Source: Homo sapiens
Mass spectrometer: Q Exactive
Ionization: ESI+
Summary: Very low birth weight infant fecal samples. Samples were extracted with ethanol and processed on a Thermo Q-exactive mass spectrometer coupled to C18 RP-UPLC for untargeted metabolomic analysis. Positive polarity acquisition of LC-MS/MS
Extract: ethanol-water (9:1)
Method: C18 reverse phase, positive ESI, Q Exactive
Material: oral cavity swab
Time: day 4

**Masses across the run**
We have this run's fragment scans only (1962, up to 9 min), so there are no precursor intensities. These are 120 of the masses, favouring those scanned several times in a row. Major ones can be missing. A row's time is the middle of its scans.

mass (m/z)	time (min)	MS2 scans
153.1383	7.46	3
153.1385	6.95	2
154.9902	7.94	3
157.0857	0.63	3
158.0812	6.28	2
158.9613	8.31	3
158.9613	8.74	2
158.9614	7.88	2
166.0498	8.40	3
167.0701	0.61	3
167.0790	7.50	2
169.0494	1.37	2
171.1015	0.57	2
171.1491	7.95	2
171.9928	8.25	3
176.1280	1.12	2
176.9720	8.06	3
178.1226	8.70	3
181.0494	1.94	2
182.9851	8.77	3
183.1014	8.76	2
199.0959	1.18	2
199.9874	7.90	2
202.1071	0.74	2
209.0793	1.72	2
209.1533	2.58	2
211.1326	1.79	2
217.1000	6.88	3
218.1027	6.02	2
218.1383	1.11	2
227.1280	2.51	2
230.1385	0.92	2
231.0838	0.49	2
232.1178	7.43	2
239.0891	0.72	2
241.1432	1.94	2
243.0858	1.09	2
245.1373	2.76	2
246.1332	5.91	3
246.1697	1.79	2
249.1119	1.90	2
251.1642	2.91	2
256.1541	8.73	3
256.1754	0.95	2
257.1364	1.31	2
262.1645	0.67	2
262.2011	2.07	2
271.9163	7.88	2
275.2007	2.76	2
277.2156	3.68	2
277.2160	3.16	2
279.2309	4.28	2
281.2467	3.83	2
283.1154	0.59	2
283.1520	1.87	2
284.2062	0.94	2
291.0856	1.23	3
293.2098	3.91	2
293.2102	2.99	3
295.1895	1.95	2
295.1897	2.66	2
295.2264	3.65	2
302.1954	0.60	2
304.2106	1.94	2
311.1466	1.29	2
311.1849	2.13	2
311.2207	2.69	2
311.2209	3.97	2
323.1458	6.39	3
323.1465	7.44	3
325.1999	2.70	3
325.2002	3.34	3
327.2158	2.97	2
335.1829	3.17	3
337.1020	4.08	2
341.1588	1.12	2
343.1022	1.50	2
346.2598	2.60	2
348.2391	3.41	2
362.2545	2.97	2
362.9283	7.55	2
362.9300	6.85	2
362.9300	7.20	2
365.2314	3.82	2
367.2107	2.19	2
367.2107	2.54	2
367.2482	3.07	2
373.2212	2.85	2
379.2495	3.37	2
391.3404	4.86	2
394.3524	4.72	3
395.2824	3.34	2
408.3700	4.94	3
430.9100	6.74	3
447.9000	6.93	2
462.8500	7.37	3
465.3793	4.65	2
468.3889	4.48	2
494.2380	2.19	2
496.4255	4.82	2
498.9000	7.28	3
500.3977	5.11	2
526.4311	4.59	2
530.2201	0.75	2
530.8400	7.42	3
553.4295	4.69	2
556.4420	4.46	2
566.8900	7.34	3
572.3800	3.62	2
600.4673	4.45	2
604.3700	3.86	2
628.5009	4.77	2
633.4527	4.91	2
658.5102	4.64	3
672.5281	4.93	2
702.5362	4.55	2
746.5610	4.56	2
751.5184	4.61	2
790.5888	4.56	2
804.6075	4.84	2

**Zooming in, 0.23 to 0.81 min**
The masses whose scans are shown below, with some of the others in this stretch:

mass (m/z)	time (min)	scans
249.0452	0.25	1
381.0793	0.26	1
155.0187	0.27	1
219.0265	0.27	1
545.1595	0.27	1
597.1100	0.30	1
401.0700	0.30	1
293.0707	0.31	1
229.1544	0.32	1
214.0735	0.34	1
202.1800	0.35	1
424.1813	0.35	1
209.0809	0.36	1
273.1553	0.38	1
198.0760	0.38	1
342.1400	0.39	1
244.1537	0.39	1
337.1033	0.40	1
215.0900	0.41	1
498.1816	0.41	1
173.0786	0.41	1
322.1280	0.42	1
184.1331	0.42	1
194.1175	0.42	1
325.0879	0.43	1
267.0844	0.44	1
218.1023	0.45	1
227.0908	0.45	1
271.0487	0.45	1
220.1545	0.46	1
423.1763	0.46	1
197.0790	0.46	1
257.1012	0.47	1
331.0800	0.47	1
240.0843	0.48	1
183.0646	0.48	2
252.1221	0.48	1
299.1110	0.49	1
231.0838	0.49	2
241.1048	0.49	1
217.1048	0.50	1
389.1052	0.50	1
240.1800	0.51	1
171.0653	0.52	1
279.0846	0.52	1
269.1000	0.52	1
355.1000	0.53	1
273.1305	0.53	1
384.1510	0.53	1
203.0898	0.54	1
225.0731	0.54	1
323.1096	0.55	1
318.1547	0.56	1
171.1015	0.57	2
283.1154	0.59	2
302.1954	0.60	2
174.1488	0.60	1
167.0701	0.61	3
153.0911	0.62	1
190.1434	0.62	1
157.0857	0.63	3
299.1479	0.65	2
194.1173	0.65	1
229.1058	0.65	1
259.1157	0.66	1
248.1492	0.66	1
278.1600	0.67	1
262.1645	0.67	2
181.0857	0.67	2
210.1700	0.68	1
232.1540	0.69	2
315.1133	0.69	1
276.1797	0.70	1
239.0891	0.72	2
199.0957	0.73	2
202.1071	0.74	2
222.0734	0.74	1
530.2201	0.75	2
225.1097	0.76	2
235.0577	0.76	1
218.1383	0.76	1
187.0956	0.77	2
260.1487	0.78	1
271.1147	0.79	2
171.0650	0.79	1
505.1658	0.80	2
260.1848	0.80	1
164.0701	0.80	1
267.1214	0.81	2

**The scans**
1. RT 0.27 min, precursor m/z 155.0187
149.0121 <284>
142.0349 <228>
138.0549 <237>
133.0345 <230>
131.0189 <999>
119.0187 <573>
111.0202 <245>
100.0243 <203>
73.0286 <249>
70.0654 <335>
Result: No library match. Formula: undetermined.

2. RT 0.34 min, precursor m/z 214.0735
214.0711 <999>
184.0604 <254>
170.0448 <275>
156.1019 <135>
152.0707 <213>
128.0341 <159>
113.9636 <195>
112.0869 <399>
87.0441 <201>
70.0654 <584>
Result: The ion is C9H12NO5+. Confidence 0.92.
Annotated peaks:
- 70.0654 C4H8N+ (C5H4O5 lost)
- 87.0441 C4H7O2+ (C5H5NO3 lost)
- 128.0341 C5H6NO3+ (C4H6O2 lost)
- 152.0707 C8H10NO2+ (CH2O3 lost)
- 170.0448 C7H8NO4+ (C2H4O lost)
- 184.0604 C8H10NO4+ (CH2O lost)
- 214.0711 C9H12NO5+ precursor

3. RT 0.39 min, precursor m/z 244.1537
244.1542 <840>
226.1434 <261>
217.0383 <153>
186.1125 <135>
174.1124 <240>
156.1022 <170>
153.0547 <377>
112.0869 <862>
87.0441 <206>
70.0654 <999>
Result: Tentative composition C12H22NO4+. Confidence 0.78.
Annotated peaks:
- 70.0654 C4H8N+ (C8H14O4 lost)
- 87.0441 C4H7O2+ (C8H15NO2 lost)
- 156.1022 C8H14NO2+ (C4H8O2 lost)
- 174.1124 C8H16NO3+ (C4H6O lost)
- 186.1125 C9H16NO3+ (C3H6O lost)
- 226.1434 C12H20NO3+ (H2O lost)
- 244.1542 C12H22NO4+ precursor

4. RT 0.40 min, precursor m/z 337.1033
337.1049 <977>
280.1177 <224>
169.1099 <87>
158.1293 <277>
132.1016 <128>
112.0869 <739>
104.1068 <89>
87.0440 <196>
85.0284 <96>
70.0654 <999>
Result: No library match. Formula: undetermined. Fragments with one fitting formula: 104.1068 C5H14NO+, 87.0440 C4H7O2+, 85.0284 C4H5O2+, 70.0654 C4H8N+. Possible markers: 70.0654 (proline immonium).

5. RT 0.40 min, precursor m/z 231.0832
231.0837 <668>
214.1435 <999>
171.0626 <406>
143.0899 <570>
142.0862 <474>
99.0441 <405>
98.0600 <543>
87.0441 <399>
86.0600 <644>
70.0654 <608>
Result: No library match. Formula: undetermined. Mass differences fit C2H4O2 to 171.0626. Fragments with one fitting formula: 87.0441 C4H7O2+.

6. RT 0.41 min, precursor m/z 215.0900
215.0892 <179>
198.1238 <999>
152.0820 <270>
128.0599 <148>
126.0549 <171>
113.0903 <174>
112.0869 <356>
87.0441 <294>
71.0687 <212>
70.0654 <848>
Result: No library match. Formula: undetermined. Fragments with one fitting formula: 87.0441 C4H7O2+, 70.0654 C4H8N+. Possible markers: 70.0654 (proline immonium).

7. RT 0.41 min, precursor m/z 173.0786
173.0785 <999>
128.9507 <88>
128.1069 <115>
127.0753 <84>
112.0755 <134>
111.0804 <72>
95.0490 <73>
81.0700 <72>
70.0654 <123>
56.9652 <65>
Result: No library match. Formula: undetermined. Fragments with one fitting formula: 70.0654 C4H8N+. Possible markers: 70.0654 (proline immonium).

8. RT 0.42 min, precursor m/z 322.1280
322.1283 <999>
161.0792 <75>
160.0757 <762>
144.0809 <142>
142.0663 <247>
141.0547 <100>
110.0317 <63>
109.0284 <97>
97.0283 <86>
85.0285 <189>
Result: Ion C16H20NO6+, likely [M+H]+ of C16H19NO6; structure open. Confidence 0.87.
Annotated peaks:
- 85.0285 C4H5O2+
- 97.0283 C5H5O2+
- 109.0284 C6H5O2+
- 141.0547 C7H9O3+ (C9H11NO3 lost)
- 144.0809 C10H10N+ (C6H10O6 lost)
- 160.0757 C10H10NO+ (C6H10O5 lost)
- 322.1283 C16H20NO6+ precursor

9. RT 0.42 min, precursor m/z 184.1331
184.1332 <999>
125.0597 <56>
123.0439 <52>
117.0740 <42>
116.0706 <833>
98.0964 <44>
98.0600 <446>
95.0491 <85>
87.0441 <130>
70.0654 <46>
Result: Ion C10H18NO2+, likely [M+H]+ of C10H17NO2; structure open. Confidence 0.90.
Annotated peaks:
- 70.0654 C4H8N+ (C6H10O2 lost)
- 87.0441 C4H7O2+ (C6H11N lost)
- 95.0491 C6H7O+ (C4H11NO lost)
- 98.0600 C5H8NO+ (C5H10O lost)
- 98.0964 C6H12N+ (C4H6O2 lost)
- 116.0706 C5H10NO2+ (C5H8 lost)
- 125.0597 C7H9O2+ (C3H9N lost)
- 184.1332 C10H18NO2+ precursor

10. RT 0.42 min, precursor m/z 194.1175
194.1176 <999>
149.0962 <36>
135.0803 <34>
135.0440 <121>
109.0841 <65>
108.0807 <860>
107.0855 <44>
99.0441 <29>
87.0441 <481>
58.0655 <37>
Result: The ion is C11H16NO2+. Confidence 0.99.
Annotated peaks:
- 58.0655 C3H8N+ (C8H8O2 lost)
- 87.0441 C4H7O2+ (C7H9N lost)
- 107.0855 C8H11+ (C3H5NO2 lost)
- 108.0807 C7H10N+ (C4H6O2 lost)
- 135.0440 C8H7O2+ (C3H9N lost)
- 149.0962 C10H13O+ (CH3NO lost)
- 194.1176 C11H16NO2+ precursor

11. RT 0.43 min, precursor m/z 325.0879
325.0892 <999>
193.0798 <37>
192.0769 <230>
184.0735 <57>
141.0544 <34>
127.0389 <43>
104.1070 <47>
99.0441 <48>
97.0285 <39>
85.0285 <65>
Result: Tentative composition C13H18NaO8+. Confidence 0.82.
Annotated peaks:
- 85.0285 C4H5O2+
- 97.0285 C5H5O2+
- 99.0441 C5H7O2+
- 127.0389 C6H7O3+ (C7H11NaO5 lost)
- 141.0544 C7H9O3+ (C6H9NaO5 lost)
- 325.0892 C13H18NaO8+ precursor

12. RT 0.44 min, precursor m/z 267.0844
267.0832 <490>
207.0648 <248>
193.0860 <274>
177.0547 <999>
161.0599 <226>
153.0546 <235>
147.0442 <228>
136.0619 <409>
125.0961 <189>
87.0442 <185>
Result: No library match. Formula: undetermined. Mass differences fit C2H4O2 to 207.0648. Fragments with one fitting formula: 87.0442 C4H7O2+.

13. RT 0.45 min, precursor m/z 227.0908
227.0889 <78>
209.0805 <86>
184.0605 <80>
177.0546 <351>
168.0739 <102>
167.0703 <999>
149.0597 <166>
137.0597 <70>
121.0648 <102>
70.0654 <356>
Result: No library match. Formula: undetermined. Mass differences fit C2H4O2 to 167.0703. Fragments with one fitting formula: 70.0654 C4H8N+. Possible markers: 70.0654 (proline immonium).

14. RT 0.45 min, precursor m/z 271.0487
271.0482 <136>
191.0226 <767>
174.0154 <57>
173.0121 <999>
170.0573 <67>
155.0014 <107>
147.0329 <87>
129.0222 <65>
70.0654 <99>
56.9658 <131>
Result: Reads as metal adduct ion. Confidence 0.67.

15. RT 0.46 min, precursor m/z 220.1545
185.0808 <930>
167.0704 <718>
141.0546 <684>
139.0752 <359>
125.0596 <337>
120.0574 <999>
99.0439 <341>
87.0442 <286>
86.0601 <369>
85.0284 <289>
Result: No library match. Formula: undetermined. Fragments with one fitting formula: 87.0442 C4H7O2+, 86.0601 C4H8NO+.

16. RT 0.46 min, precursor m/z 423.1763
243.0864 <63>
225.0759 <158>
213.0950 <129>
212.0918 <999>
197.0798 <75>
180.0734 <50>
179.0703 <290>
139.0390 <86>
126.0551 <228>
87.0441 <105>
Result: Tentative composition C20H27N2O8+. Confidence 0.79.
Annotated peaks:
- 87.0441 C4H7O2+
- 126.0551 C6H8NO2+
- 139.0390 C7H7O3+
- 179.0703 C10H11O3+
- 197.0798 C10H13O4+
- 212.0918 C10H14NO4+
- 225.0759 C11H13O5+ (C9H14N2O3 lost)
- 243.0864 C11H15O6+ (C9H12N2O2 lost)

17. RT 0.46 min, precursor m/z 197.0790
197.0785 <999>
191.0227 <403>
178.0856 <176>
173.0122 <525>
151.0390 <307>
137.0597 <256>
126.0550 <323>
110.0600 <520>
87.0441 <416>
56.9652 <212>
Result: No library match. Formula: undetermined. Fragments with one fitting formula: 87.0441 C4H7O2+.

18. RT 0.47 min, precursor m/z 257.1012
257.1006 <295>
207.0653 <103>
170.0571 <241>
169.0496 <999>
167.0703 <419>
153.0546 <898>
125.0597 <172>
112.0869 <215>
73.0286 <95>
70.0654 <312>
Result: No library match. Formula: undetermined. Mass differences fit C5H8O4 to 125.0597. Fragments with one fitting formula: 73.0286 C3H5O2+, 70.0654 C4H8N+. Possible markers: 70.0654 (proline immonium).

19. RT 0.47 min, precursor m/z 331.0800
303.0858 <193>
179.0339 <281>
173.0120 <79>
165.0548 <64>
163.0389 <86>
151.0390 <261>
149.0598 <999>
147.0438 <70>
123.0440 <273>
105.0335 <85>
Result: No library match. Formula: undetermined. Mass differences fit CO to 303.0858.

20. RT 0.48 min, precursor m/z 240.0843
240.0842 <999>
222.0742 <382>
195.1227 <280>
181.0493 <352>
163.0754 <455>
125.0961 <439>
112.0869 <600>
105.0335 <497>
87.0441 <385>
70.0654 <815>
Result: Ion C9H15NNaO5+, likely [M+Na]+ of C9H15NO5; structure open. This ion alone may not settle the call. Confidence 0.83.
Annotated peaks:
- 70.0654 C4H8N+ (C5H7NaO5 lost)
- 87.0441 C4H7O2+ (C5H8NNaO3 lost)
- 105.0335 C7H5O+
- 181.0493 C9H9O4+
- 222.0742 C9H13NNaO4+ (H2O lost)
- 240.0842 C9H15NNaO5+ precursor

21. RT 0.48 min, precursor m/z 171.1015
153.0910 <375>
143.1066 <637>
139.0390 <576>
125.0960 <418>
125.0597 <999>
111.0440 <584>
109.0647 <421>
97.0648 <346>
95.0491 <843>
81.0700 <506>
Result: Formula only (level 4): ion C9H15O3+; adduct uncertain.
Annotated peaks:
- 81.0700 C6H9+ (C3H6O3 lost)
- 95.0491 C6H7O+ (C3H8O2 lost)
- 97.0648 C6H9O+ (C3H6O2 lost)
- 109.0647 C7H9O+ (C2H6O2 lost)
- 111.0440 C6H7O2+ (C3H8O lost)
- 125.0597 C7H9O2+ (C2H6O lost)
- 143.1066 C8H15O2+ (CO lost)
- 153.0910 C9H13O2+ (H2O lost)

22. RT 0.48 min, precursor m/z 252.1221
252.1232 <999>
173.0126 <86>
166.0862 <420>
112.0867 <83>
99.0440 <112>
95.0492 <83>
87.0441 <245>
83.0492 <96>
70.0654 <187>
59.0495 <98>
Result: Ion C13H18NO4+, likely [M+H]+ of C13H17NO4; structure open. Confidence 0.72.
Annotated peaks:
- 59.0495 C3H7O+ (C10H11NO3 lost)
- 70.0654 C4H8N+ (C9H10O4 lost)
- 83.0492 C5H7O+ (C8H11NO3 lost)
- 87.0441 C4H7O2+ (C9H11NO2 lost)
- 95.0492 C6H7O+ (C7H11NO3 lost)
- 99.0440 C5H7O2+ (C8H11NO2 lost)
- 166.0862 C9H12NO2+ (C4H6O2 lost)
- 252.1232 C13H18NO4+ precursor

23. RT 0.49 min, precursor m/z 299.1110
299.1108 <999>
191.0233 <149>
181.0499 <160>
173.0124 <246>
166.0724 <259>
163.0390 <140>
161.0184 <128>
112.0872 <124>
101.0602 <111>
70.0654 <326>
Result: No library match. Formula: undetermined. Fragments with one fitting formula: 101.0602 C5H9O2+, 70.0654 C4H8N+. Possible markers: 70.0654 (proline immonium).

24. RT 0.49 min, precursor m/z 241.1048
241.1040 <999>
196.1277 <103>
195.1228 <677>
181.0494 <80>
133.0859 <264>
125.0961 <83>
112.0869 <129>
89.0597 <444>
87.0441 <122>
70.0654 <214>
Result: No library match. Formula: undetermined. Fragments with one fitting formula: 89.0597 C4H9O2+, 87.0441 C4H7O2+, 70.0654 C4H8N+. Possible markers: 89.0597 (polyethylene glycol unit), 70.0654 (proline immonium).

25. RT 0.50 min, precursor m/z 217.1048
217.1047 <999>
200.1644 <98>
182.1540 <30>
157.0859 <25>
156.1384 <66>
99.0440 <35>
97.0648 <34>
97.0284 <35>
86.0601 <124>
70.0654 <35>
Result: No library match. Formula: undetermined. Fragments with one fitting formula: 86.0601 C4H8NO+, 70.0654 C4H8N+. Possible markers: 70.0654 (proline immonium).

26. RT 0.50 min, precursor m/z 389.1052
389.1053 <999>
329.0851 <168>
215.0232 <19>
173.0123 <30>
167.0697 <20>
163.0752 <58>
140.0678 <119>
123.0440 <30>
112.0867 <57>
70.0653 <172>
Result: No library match. Formula: undetermined. Mass differences fit C2H4O2 to 329.0851. Fragments with one fitting formula: 70.0653 C4H8N+. Possible markers: 70.0653 (proline immonium).

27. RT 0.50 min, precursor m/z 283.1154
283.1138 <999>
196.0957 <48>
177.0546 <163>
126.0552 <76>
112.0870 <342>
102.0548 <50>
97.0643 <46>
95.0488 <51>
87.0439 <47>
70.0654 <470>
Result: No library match. Formula: undetermined. Fragments with one fitting formula: 102.0548 C4H8NO2+, 87.0439 C4H7O2+, 70.0654 C4H8N+. Possible markers: 70.0654 (proline immonium).

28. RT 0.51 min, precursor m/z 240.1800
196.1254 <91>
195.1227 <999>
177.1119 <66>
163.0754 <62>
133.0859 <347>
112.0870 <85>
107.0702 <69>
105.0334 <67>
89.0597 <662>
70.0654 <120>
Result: [M+NH4]+ of C10H22O5, probably 3,6,9,12-Tetraoxatetradecan-1-ol, CCOCCOCCOCCOCCO. Confidence 0.71. Likely class: Organooxygen compounds.
Annotated peaks:
- 89.0597 C4H9O2+
- 107.0702 C4H11O3+ (C6H15NO2 lost)
- 177.1119 C8H17O4+
- 195.1227 C8H19O5+ (C2H7N lost)
Chance of each structure for C10H22O5 [M+NH4]+:
- 3,6,9,12-Tetraoxatetradecan-1-ol, CCOCCOCCOCCOCCO: 0.71
- something else: 0.29

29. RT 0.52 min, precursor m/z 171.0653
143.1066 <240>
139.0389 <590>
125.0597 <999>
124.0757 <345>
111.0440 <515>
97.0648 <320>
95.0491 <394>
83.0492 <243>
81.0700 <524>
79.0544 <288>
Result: The ion is C8H11O4+. Confidence 1.00.
Annotated peaks:
- 79.0544 C6H7+ (C2H4O4 lost)
- 81.0700 C6H9+ (C2H2O4 lost)
- 83.0492 C5H7O+ (C3H4O3 lost)
- 95.0491 C6H7O+ (C2H4O3 lost)
- 97.0648 C6H9O+ (C2H2O3 lost)
- 111.0440 C6H7O2+ (C2H4O2 lost)
- 125.0597 C7H9O2+ (CH2O2 lost)
- 139.0389 C7H7O3+ (CH4O lost)

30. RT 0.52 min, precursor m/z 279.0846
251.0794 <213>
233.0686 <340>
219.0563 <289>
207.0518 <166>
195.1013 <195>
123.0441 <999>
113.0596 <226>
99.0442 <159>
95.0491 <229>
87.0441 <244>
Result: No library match. Formula: undetermined. Fragments with one fitting formula: 87.0441 C4H7O2+.

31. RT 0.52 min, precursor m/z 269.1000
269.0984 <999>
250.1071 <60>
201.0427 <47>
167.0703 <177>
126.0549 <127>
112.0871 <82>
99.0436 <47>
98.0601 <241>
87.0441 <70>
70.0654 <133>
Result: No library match. Formula: undetermined. Fragments with one fitting formula: 87.0441 C4H7O2+, 70.0654 C4H8N+. Possible markers: 70.0654 (proline immonium).

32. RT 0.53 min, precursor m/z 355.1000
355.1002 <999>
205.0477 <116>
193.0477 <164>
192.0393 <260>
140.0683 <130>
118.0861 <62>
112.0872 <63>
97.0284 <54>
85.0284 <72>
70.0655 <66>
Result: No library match. Formula: undetermined. Mass differences fit C6H10O5 to 193.0477. Fragments with one fitting formula: 118.0861 C5H12NO2+, 85.0284 C4H5O2+, 70.0655 C4H8N+. Possible markers: 70.0655 (proline immonium).

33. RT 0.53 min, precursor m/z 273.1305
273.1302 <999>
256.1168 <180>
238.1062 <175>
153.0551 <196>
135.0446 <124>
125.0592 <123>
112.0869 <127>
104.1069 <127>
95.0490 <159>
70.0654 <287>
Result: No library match. Formula: undetermined. Fragments with one fitting formula: 104.1069 C5H14NO+, 70.0654 C4H8N+. Possible markers: 104.1069 (choline), 70.0654 (proline immonium).

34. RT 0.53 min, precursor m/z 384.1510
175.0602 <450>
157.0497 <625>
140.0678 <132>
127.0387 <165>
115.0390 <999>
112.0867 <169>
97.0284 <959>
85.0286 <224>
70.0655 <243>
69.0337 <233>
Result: Tentative composition C14H26NO11+. A better scan would help confirm this. Confidence 0.89.
Annotated peaks:
- 69.0337 C4H5O+
- 85.0286 C4H5O2+
- 97.0284 C5H5O2+
- 115.0390 C5H7O3+
- 127.0387 C6H7O3+
- 157.0497 C7H9O4+
- 175.0602 C7H11O5+

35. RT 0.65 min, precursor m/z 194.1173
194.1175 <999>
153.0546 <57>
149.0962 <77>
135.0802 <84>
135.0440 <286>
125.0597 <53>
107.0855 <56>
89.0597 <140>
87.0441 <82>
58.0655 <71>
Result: Ion C11H16NO2+, likely [M+H]+ of C11H15NO2; structure open. Confidence 0.72.
Annotated peaks:
- 58.0655 C3H8N+ (C8H8O2 lost)
- 87.0441 C4H7O2+ (C7H9N lost)
- 107.0855 C8H11+ (C3H5NO2 lost)
- 125.0597 C7H9O2+ (C4H7N lost)
- 135.0440 C8H7O2+ (C3H9N lost)
- 149.0962 C10H13O+ (CH3NO lost)
- 194.1175 C11H16NO2+ precursor

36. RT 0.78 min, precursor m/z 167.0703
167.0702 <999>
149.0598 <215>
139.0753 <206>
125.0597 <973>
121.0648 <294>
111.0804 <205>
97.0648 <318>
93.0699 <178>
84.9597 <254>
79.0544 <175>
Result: The ion is C9H11O3+. Confidence 1.00.
Annotated peaks:
- 79.0544 C6H7+ (C3H4O3 lost)
- 93.0699 C7H9+ (C2H2O3 lost)
- 97.0648 C6H9O+ (C3H2O2 lost)
- 111.0804 C7H11O+ (C2O2 lost)
- 121.0648 C8H9O+ (CH2O2 lost)
- 125.0597 C7H9O2+ (C2H2O lost)
- 139.0753 C8H11O2+ (CO lost)
- 149.0598 C9H9O2+ (H2O lost)
- 167.0702 C9H11O3+ precursor

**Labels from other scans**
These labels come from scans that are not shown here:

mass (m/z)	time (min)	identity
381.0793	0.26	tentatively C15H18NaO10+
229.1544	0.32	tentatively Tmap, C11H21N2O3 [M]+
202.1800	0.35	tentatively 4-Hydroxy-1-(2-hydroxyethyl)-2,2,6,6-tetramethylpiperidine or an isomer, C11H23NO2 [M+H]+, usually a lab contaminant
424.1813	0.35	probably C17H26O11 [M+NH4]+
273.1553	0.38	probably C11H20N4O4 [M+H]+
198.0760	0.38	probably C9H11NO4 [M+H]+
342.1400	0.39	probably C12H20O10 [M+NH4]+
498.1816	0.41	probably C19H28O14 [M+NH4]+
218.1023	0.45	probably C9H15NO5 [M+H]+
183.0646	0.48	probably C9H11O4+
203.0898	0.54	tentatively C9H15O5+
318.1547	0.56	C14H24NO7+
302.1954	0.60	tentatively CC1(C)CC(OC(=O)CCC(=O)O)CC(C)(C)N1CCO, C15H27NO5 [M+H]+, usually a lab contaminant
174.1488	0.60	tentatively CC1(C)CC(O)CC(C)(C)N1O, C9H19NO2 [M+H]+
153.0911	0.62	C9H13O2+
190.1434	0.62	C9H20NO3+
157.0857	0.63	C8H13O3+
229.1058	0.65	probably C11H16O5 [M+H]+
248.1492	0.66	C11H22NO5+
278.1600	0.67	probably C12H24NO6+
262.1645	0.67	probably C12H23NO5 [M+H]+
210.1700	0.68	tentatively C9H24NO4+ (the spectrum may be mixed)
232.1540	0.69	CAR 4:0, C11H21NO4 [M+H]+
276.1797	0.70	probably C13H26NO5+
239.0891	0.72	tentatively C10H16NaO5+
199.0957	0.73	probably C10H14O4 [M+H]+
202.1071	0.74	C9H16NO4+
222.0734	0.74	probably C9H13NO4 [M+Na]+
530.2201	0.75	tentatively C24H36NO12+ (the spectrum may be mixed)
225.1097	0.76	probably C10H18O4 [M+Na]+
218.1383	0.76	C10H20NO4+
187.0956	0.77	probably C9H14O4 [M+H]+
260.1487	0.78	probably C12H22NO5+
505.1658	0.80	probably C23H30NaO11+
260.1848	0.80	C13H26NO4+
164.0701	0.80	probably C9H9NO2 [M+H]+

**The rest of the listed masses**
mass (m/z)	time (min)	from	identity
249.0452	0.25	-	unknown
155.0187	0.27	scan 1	unknown
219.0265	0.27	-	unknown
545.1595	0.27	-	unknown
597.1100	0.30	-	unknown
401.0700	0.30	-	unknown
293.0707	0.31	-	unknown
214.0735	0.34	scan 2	C9H12NO5+
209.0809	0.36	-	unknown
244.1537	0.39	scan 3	tentatively C12H22NO4+
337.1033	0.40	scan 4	unknown
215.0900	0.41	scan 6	unknown
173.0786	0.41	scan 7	unknown
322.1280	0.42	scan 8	probably C16H19NO6 [M+H]+
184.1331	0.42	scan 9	probably C10H17NO2 [M+H]+
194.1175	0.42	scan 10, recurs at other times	C11H16NO2+ (perhaps background, or a peak's tail)
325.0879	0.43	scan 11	tentatively C13H18NaO8+
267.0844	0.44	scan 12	unknown
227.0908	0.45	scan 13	unknown
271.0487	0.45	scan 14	probably a metal adduct ion
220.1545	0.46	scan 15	unknown
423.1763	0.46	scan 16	tentatively C20H27N2O8+
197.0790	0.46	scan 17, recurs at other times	unknown (perhaps background, or a peak's tail)
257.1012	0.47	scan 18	unknown
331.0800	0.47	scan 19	unknown
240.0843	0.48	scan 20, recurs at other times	probably C9H15NO5 [M+Na]+ (perhaps background, or a peak's tail)
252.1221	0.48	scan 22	probably C13H17NO4 [M+H]+
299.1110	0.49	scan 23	unknown
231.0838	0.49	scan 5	unknown
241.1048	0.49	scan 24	unknown
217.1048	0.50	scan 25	unknown
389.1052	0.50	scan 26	unknown
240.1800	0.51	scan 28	likely 3,6,9,12-Tetraoxatetradecan-1-ol, C10H22O5 [M+NH4]+, usually a lab contaminant
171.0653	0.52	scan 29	C8H11O4+
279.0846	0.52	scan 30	unknown
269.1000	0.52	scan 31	unknown
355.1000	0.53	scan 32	unknown
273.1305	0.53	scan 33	unknown
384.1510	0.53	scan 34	tentatively C14H26NO11+
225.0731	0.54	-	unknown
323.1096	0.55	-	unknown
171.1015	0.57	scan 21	C9H15O3+
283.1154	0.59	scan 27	unknown
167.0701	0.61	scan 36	C9H11O3+
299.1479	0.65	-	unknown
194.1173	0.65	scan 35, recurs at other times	probably C11H15NO2 [M+H]+ (perhaps background, or a peak's tail)
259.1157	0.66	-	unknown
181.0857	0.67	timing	probably [M+H-H2O]+ of the molecule that gives 199.0957 (C10H14O4)
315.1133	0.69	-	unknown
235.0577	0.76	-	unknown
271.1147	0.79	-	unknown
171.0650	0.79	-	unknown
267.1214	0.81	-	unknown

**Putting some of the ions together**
- At 0.73 min, 2 masses probably come from one molecule, C10H14O4: 199.0957 [M+H]+ and 181.0857 [M+H-H2O]+.